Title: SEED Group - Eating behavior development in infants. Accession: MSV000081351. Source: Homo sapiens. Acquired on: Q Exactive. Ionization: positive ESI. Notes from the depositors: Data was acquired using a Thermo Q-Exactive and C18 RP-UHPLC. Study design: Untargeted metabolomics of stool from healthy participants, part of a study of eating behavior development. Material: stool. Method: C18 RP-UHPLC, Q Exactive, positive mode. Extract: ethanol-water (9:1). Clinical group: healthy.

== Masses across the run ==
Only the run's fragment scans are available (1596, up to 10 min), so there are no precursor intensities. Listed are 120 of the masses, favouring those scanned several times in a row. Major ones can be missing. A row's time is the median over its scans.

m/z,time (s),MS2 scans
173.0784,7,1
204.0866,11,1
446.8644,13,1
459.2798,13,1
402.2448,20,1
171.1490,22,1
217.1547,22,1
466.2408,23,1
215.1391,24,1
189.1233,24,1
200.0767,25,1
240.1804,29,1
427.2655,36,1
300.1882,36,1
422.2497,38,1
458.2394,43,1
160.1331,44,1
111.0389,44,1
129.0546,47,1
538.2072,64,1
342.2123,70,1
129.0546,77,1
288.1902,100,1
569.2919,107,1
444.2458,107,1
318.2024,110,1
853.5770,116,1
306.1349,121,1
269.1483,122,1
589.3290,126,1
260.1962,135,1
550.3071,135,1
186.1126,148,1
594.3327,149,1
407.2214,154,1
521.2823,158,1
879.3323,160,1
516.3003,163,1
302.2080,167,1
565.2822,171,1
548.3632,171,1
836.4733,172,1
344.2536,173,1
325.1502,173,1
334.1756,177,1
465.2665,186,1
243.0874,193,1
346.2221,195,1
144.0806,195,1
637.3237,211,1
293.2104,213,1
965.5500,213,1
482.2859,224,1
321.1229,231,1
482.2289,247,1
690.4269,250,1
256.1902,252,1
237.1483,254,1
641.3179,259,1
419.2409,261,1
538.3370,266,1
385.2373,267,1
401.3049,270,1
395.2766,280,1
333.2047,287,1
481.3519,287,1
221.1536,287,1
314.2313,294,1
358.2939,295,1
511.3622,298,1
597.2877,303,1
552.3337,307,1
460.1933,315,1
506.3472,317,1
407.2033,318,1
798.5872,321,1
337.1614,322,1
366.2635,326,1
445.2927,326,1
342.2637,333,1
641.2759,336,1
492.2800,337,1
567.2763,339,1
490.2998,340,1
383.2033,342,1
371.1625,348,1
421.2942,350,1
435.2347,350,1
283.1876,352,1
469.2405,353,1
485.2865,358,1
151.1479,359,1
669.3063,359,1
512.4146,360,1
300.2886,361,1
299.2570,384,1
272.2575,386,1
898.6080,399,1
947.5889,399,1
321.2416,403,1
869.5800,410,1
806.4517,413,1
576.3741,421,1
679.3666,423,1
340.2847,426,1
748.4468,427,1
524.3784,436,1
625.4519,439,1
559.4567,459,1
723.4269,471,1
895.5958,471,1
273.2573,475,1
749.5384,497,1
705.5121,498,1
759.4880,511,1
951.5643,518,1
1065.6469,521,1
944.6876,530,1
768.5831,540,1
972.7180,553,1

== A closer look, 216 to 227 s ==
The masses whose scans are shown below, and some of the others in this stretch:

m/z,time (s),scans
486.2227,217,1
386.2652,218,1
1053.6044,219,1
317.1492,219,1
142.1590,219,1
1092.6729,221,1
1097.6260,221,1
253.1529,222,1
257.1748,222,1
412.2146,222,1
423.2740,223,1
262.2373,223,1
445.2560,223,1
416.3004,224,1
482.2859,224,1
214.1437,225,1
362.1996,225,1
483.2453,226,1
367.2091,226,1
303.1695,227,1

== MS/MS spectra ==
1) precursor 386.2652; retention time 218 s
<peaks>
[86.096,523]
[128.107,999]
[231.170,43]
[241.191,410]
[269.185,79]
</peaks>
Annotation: C19H36N3O5+; most likely C19H35N3O5 as [M+H]+. No structure assigned. (p = 0.75). Likely class: Carboxylic acids and derivatives.
Annotated peaks: 269.185 = C14H25N2O3+ loss of C5H11NO2; 241.191 = C13H25N2O2+ loss of C6H11NO3; 231.170 = C11H23N2O3+ loss of C8H13NO2; 128.107 = C7H14NO+; 86.096 = C5H12N+

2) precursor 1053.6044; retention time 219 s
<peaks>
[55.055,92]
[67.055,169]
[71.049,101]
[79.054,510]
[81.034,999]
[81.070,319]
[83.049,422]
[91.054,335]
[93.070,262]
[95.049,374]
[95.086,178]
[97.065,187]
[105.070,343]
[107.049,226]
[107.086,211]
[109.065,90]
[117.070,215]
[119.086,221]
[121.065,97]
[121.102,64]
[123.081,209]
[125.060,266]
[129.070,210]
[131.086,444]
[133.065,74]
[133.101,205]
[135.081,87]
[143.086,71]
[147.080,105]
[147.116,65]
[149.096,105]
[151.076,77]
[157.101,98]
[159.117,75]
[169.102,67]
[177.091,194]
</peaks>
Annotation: Tentatively OCCOCCOCCOCCOCCOCCOCCOCCOCCOCCOCCOCCOCCOCCOCCOCCOCCOCCOCCOCCOCCOCCOCCO (C46H94O24, [M+Na]+). This ion alone may not settle the call. (p = 0.54).
Annotated peaks: 177.091 = C11H13O2+; 169.102 = C13H13+; 159.117 = C12H15+; 157.101 = C12H13+; 149.096 = C10H13O+; 147.116 = C11H15+; 147.080 = C10H11O+; 143.086 = C11H11+; 135.081 = C9H11O+; 133.065 = C9H9O+; 131.086 = C10H11+; 129.070 = C10H9+; 125.060 = C7H9O2+; 123.081 = C8H11O+; 121.065 = C8H9O+; 119.086 = C9H11+; 117.070 = C9H9+; 109.065 = C7H9O+; 107.086 = C8H11+; 107.049 = C7H7O+; 105.070 = C8H9+; 97.065 = C6H9O+; 95.086 = C7H11+; 95.049 = C6H7O+; 93.070 = C7H9+; 91.054 = C7H7+; 83.049 = C5H7O+; 81.070 = C6H9+; 81.034 = C5H5O+; 79.054 = C6H7+; 71.049 = C4H7O+; 67.055 = C5H7+; 55.055 = C4H7+

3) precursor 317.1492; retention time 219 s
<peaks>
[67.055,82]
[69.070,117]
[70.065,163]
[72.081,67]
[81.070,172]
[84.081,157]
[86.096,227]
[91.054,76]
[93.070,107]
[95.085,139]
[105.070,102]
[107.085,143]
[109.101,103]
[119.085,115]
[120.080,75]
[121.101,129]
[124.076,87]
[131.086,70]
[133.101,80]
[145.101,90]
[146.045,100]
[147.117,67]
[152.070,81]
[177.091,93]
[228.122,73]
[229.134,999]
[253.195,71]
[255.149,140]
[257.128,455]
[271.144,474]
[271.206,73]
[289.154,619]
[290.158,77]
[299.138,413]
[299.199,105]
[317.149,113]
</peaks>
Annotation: Ion formula C17H21N2O4+; adduct and structure open. (p = 0.99).
Annotated peaks: 317.149 = precursor; 299.138 = C17H19N2O3+ loss of H2O; 289.154 = C16H21N2O3+ loss of CO; 271.144 = C16H19N2O2+ loss of CH2O2; 257.128 = C15H17N2O2+ loss of C2H4O2; 255.149 = C16H19N2O+ loss of CH2O3; 229.134 = C14H17N2O+ loss of C3H4O3; 177.091 = C11H13O2+ loss of C6H8N2O2; 152.070 = C8H10NO2+ loss of C9H11NO2; 147.117 = C11H15+ loss of C6H6N2O4; 146.045 = C5H8NO4+ loss of C12H13N; 145.101 = C11H13+ loss of C6H8N2O4; 131.086 = C10H11+ loss of C7H10N2O4; 124.076 = C7H10NO+ loss of C10H11NO3; 120.080 = C8H10N+ loss of C9H11NO4; 119.085 = C9H11+ loss of C8H10N2O4; 109.101 = C8H13+; 107.085 = C8H11+; 105.070 = C8H9+; 95.085 = C7H11+; 93.070 = C7H9+; 91.054 = C7H7+; 86.096 = C5H12N+; 84.081 = C5H10N+; 81.070 = C6H9+; 72.081 = C4H10N+; 70.065 = C4H8N+; 69.070 = C5H9+; 67.055 = C5H7+

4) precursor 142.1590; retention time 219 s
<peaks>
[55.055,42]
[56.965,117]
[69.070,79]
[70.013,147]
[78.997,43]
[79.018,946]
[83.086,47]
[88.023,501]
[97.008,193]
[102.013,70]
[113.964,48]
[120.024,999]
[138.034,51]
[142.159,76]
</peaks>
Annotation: Ion formula C9H20N+; adduct and structure open. Much of the strong signal is not assigned to this ion.

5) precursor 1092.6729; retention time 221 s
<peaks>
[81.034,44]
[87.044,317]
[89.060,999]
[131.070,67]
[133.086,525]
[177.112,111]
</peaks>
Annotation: Likely OCCOCCOCCOCCOCCOCCOCCOCCOCCOCCOCCOCCOCCOCCOCCOCCOCCOCCOCCOCCOCCOCCOCCOCCO (C48H98O25, [M+NH4]+). (p = 0.70).
Ranked candidates for C48H98O25 [M+NH4]+: OCCOCCOCCOCCOCCOCCOCCOCCOCCOCCOCCOCCOCCOCCOCCOCCOCCOCCOCCOCCOCCOCCOCCOCCO (0.70); other (0.30)
Annotated peaks: 177.112 = C8H17O4+ from *CCOCCOCCOCCO; 131.070 = C6H11O3+; 89.060 = C4H9O2+ from *CCOCCO; 87.044 = C4H7O2+; 81.034 = C5H5O+

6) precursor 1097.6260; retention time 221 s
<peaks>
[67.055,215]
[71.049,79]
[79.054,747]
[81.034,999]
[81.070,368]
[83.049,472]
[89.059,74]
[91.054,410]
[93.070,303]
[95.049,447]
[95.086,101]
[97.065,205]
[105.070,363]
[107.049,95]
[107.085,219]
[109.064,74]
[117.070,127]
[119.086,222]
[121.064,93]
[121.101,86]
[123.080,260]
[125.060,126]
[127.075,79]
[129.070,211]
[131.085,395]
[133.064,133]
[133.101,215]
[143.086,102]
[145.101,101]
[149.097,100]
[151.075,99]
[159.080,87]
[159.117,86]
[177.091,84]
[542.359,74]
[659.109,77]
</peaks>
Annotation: Elutes with scan 5, and the two masses fit one molecule, C48H98O25, as [M+NH4]+ there and [M+Na]+ here. Tentatively OCCOCCOCCOCCOCCOCCOCCOCCOCCOCCOCCOCCOCCOCCOCCOCCOCCOCCOCCOCCOCCOCCOCCOCCO (C48H98O25, [M+Na]+). This ion alone may not settle the call. (p = 0.65).
Annotated peaks: 177.091 = C11H13O2+; 159.117 = C12H15+; 159.080 = C11H11O+; 151.075 = C9H11O2+; 149.097 = C10H13O+; 145.101 = C11H13+; 143.086 = C11H11+; 133.064 = C9H9O+; 131.085 = C10H11+; 129.070 = C10H9+; 127.075 = C7H11O2+; 125.060 = C7H9O2+; 123.080 = C8H11O+; 121.064 = C8H9O+; 119.086 = C9H11+; 117.070 = C9H9+; 109.064 = C7H9O+; 107.085 = C8H11+; 107.049 = C7H7O+; 105.070 = C8H9+; 97.065 = C6H9O+; 95.086 = C7H11+; 95.049 = C6H7O+; 93.070 = C7H9+; 91.054 = C7H7+; 89.059 = C4H9O2+; 83.049 = C5H7O+; 81.070 = C6H9+; 81.034 = C5H5O+; 79.054 = C6H7+; 71.049 = C4H7O+; 67.055 = C5H7+

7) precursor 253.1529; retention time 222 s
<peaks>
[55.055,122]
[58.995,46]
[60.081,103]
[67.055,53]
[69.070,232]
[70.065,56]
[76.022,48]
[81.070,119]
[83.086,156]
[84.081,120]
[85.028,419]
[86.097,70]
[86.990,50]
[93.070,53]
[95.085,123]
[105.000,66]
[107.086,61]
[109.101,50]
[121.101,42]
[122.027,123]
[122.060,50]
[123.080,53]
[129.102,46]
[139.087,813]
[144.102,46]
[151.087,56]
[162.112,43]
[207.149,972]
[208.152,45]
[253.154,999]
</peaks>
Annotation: Fragments with one fitting formula: 151.087 C8H11N2O+, 139.087 C7H11N2O+, 109.101 C8H13+, 107.086 C8H11+, 95.085 C7H11+, 93.070 C7H9+, 86.097 C5H12N+, 85.028 C4H5O2+, 84.081 C5H10N+, 83.086 C6H11+, 81.070 C6H9+, 70.065 C4H8N+, 69.070 C5H9+, 67.055 C5H7+, 60.081 C3H10N+, 55.055 C4H7+. Often a marker: 85.028 (the acylcarnitine marker); isomers are possible.

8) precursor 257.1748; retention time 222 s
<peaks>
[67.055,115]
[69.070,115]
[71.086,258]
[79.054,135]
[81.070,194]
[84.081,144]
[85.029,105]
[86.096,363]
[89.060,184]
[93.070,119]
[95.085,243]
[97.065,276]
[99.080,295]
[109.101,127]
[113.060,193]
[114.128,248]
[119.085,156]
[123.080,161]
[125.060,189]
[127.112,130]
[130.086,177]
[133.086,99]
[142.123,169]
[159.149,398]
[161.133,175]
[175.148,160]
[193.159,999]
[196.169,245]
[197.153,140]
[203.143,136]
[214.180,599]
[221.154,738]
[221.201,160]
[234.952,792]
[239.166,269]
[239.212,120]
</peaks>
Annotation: Neutral losses: 2 H2O to 221.154, 3 H2O to 203.143, C2H4O2 to 197.153, CH2O2 + H2O to 193.159. Fragments with one fitting formula: 123.080 C8H11O+, 114.128 C7H16N+, 109.101 C8H13+, 99.080 C6H11O+, 97.065 C6H9O+, 95.085 C7H11+, 93.070 C7H9+, 89.060 C4H9O2+, 86.096 C5H12N+, 85.029 C4H5O2+, 84.081 C5H10N+, 81.070 C6H9+, 79.054 C6H7+, 71.086 C5H11+, 69.070 C5H9+, 67.055 C5H7+. Often a marker: 89.060 (polyethylene glycol unit), 86.096 (leucine or isoleucine immonium); isomers are possible.

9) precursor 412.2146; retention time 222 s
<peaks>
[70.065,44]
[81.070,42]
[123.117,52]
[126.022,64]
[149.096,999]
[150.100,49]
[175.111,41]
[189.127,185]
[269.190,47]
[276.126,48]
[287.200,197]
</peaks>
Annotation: Candidate ion formulas, none certain: C21H34NO5S+, score 0.85; C24H31ClN3O+, score 0.14. If C21H34NO5S+: fragments: 287.200 C19H27O2+, 276.126 C12H22NO4S+, 269.190 C19H25O+, 189.127 C13H17O+, 175.111 C12H15O+, 149.096 C10H13O+, 126.022 C2H8NO3S+, 123.117 C9H15+, 81.070 C6H9+, 70.065 C4H8N+.

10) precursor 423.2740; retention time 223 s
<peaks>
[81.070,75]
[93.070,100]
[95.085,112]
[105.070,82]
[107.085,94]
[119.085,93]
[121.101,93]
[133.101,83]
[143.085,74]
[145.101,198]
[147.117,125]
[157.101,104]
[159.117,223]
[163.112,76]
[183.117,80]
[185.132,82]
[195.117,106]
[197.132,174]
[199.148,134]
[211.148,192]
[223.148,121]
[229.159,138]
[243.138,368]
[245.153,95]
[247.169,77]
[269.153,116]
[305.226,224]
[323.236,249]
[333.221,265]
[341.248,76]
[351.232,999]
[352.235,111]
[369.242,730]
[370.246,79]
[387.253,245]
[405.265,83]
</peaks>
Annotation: Ion formula C24H39O6+; adduct and structure open. (p = 1.00). Likely class: Steroids and steroid derivatives.
Annotated peaks: 405.265 = C24H37O5+ loss of H2O; 387.253 = C24H35O4+ loss of 2 H2O; 369.242 = C24H33O3+ loss of 3 H2O; 351.232 = C24H31O2+; 341.248 = C23H33O2+; 333.221 = C24H29O+; 323.236 = C23H31O+; 305.226 = C23H29+; 247.169 = C16H23O2+ loss of C8H16O4; 245.153 = C16H21O2+ loss of C8H18O4; 229.159 = C16H21O+ loss of C8H18O5; 223.148 = C17H19+; 211.148 = C16H19+; 199.148 = C15H19+; 197.132 = C15H17+; 195.117 = C15H15+; 185.132 = C14H17+; 183.117 = C14H15+; 163.112 = C11H15O+; 159.117 = C12H15+; 157.101 = C12H13+; 147.117 = C11H15+; 145.101 = C11H13+; 143.085 = C11H11+; 119.085 = C9H11+; 107.085 = C8H11+; 105.070 = C8H9+; 95.085 = C7H11+; 93.070 = C7H9+; 81.070 = C6H9+

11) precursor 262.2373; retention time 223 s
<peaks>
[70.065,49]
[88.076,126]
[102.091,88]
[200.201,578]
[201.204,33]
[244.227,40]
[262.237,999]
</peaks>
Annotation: Likely 2-[2-(2-hydroxyethoxy)ethyl-octylamino]ethanol, CCCCCCCCN(CCO)CCOCCO (C14H31NO3, [M+H]+). (p = 0.70). Likely class: Organonitrogen compounds.
Ranked candidates for C14H31NO3 [M+H]+: 2-[2-(2-hydroxyethoxy)ethyl-octylamino]ethanol, CCCCCCCCN(CCO)CCOCCO (0.70); other (0.30)
Annotated peaks: 262.237 = precursor; 244.227 = C14H30NO2+ loss of H2O; 200.201 = C12H26NO+ from *CCN(CCO)CCCCCCCC; 102.091 = C5H12NO+ loss of C9H20O2; 88.076 = C4H10NO+ loss of C10H22O2; 70.065 = C4H8N+

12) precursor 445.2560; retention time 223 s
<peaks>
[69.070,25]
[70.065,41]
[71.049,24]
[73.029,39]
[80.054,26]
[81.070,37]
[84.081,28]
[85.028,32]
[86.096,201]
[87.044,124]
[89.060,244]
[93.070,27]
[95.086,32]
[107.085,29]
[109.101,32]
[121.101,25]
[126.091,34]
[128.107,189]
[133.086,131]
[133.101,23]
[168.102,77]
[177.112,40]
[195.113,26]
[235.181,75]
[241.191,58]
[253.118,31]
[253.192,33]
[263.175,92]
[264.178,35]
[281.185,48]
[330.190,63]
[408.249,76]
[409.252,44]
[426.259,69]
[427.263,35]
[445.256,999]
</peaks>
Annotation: Fragments with one fitting formula: 126.091 C7H12NO+, 109.101 C8H13+, 107.085 C8H11+, 95.086 C7H11+, 93.070 C7H9+, 89.060 C4H9O2+, 87.044 C4H7O2+, 86.096 C5H12N+, 85.028 C4H5O2+, 84.081 C5H10N+, 81.070 C6H9+, 73.029 C3H5O2+, 71.049 C4H7O+, 70.065 C4H8N+, 69.070 C5H9+. Often a marker: 89.060 (polyethylene glycol unit), 86.096 (leucine or isoleucine immonium), 70.065 (proline immonium); isomers are possible.

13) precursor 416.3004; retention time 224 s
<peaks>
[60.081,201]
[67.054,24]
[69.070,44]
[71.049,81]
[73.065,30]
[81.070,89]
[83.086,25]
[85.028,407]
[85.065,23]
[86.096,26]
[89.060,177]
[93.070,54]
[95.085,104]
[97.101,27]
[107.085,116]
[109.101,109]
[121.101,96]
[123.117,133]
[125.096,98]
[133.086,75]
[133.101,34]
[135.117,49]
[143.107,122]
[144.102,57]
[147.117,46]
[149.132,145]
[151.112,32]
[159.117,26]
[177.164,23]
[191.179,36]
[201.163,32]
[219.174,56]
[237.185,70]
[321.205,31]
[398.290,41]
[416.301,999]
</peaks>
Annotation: [M+H]+ of CAR 15:1;O2, C22H41NO6 (rule-based lipid annotation).
Annotated peaks: 416.301 = precursor; 398.290 = C22H40NO5+ loss of H2O; 321.205 = C19H29O4+; 237.185 = C15H25O2+ loss of C7H17NO4; 219.174 = C15H23O+; 201.163 = C15H21+; 191.179 = C14H23+; 177.164 = C13H21+; 159.117 = C12H15+; 151.112 = C10H15O+; 149.132 = C11H17+; 147.117 = C11H15+; 144.102 = C7H14NO2+; 143.107 = C8H15O2+; 135.117 = C10H15+; 125.096 = C8H13O+; 123.117 = C9H15+; 109.101 = C8H13+; 107.085 = C8H11+; 97.101 = C7H13+; 95.085 = C7H11+; 93.070 = C7H9+; 86.096 = C5H12N+; 85.065 = C5H9O+; 85.028 = C4H5O2+; 83.086 = C6H11+; 81.070 = C6H9+; 73.065 = C4H9O+; 71.049 = C4H7O+; 69.070 = C5H9+; 67.054 = C5H7+; 60.081 = C3H10N+

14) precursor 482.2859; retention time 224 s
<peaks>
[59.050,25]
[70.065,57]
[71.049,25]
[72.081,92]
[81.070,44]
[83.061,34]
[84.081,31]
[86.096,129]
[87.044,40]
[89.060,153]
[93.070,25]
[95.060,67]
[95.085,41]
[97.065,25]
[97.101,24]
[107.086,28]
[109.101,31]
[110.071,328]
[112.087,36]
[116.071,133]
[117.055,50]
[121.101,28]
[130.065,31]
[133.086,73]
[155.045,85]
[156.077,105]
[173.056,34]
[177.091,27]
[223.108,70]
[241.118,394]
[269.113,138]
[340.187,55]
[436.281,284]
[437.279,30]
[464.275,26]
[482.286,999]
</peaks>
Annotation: Candidate ion formulas, none certain: C24H40N3O7+, score 0.66. If right, neutral C24H39N3O7, [M+H]+. If C24H40N3O7+: assigned ions: 464.275 C24H38N3O6+, 436.281 C23H38N3O5+, 340.187 C16H26N3O5+, 269.113 C12H17N2O5+, 241.118 C11H17N2O4+, 223.108 C11H15N2O3+, 177.091 C11H13O2+, 173.056 C6H9N2O4+, 156.077 C6H10N3O2+, 155.045 C6H7N2O3+, 130.065 C9H8N+, 117.055 C5H9O3+, 116.071 C5H10NO2+, 112.087 C5H10N3+, 110.071 C5H8N3+, 109.101 C8H13+, 107.086 C8H11+, 97.101 C7H13+, 97.065 C6H9O+, 95.085 C7H11+, 95.060 C5H7N2+, 93.070 C7H9+, 87.044 C4H7O2+, 86.096 C5H12N+, 84.081 C5H10N+, 83.061 C4H7N2+, 81.070 C6H9+, 72.081 C4H10N+, 71.049 C4H7O+, 70.065 C4H8N+, 59.050 C3H7O+. Neutral losses: CH2O2 to 436.281.

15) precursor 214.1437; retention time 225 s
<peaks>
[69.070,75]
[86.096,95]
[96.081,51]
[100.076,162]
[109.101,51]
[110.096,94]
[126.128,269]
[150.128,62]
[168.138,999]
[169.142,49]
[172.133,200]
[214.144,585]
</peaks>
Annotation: C11H20NO3+; most likely C11H19NO3 as [M+H]+. No structure assigned. (p = 0.96). Likely class: Carboxylic acids and derivatives.
Ranked candidates for C11H19NO3 [M+H]+: 4-methyl-2-[[(Z)-4-oxopent-2-en-2-yl]amino]pentanoic acid, CC(=O)C=C(C)NC(CC(C)C)C(=O)O (0.30); CCC(C)C(NC(C)=CC(C)=O)C(=O)O (in silico) (0.03); other (0.67)
Annotated peaks: 214.144 = precursor; 172.133 = C9H18NO2+ loss of C2H2O; 168.138 = C10H18NO+ loss of CH2O2; 150.128 = C10H16N+ loss of CH2O2 + H2O; 126.128 = C8H16N+ loss of C3H4O3; 110.096 = C7H12N+ loss of C4H8O3; 109.101 = C8H13+ loss of C3H7NO3; 100.076 = C5H10NO+ loss of C6H10O2; 96.081 = C6H10N+ loss of C5H10O3; 86.096 = C5H12N+ loss of C6H8O3; 69.070 = C5H9+ loss of C6H11NO3

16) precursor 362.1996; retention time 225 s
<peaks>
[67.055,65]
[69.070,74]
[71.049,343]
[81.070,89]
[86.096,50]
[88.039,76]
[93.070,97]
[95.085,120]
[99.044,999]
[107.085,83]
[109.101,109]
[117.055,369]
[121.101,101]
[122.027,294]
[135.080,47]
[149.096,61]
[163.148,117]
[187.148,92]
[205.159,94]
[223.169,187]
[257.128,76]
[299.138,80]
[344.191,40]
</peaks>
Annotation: C17H32NO5S+; most likely C17H31NO5S as [M+H]+. No structure assigned. (p = 0.78).
Annotated peaks: 223.169 = C14H23O2+ loss of C3H9NO3S; 205.159 = C14H21O+; 187.148 = C14H19+; 163.148 = C12H19+ loss of C5H13NO5S; 149.096 = C10H13O+; 135.080 = C9H11O+; 122.027 = C3H8NO2S+; 117.055 = C5H9O3+; 109.101 = C8H13+; 107.085 = C8H11+; 99.044 = C5H7O2+; 95.085 = C7H11+; 93.070 = C7H9+; 88.039 = C3H6NO2+; 86.096 = C5H12N+; 81.070 = C6H9+; 71.049 = C4H7O+; 69.070 = C5H9+; 67.055 = C5H7+

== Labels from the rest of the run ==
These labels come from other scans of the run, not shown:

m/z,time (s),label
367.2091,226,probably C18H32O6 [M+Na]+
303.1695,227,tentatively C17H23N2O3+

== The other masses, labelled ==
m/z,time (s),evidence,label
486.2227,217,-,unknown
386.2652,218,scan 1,probably C19H35N3O5 [M+H]+
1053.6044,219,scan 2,"tentatively OCCOCCOCCOCCOCCOCCOCCOCCOCCOCCOCCOCCOCCOCCOCCOCCOCCOCCOCCOCCOCCOCCOCCO, C46H94O24 [M+Na]+, usually a lab contaminant"
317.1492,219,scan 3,C17H21N2O4+
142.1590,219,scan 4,probably C9H20N+ (the spectrum may be mixed)
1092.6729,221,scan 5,"likely OCCOCCOCCOCCOCCOCCOCCOCCOCCOCCOCCOCCOCCOCCOCCOCCOCCOCCOCCOCCOCCOCCOCCOCCO, C48H98O25 [M+NH4]+, usually a lab contaminant"
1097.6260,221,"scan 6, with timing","probably [M+Na]+ of the molecule that gives 1092.6729 (C48H98O25), usually a lab contaminant"
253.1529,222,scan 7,unknown
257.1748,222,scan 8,unknown
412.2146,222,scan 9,unknown
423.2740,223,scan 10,C24H39O6+
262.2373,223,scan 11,"likely 2-[2-(2-hydroxyethoxy)ethyl-octylamino]ethanol, C14H31NO3 [M+H]+, usually a lab contaminant"
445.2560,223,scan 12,unknown
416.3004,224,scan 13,"CAR 15:1;O2, C22H41NO6 [M+H]+"
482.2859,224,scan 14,unknown
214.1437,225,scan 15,probably C11H19NO3 [M+H]+
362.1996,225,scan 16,probably C17H31NO5S [M+H]+
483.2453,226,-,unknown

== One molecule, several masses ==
- At 221 s, 2 masses probably come from one molecule, likely OCCOCCOCCOCCOCCOCCOCCOCCOCCOCCOCCOCCOCCOCCOCCOCCOCCOCCOCCOCCOCCOCCOCCOCCO (C48H98O25), usually a lab contaminant: 1092.6729 [M+NH4]+ and 1097.6260 [M+Na]+.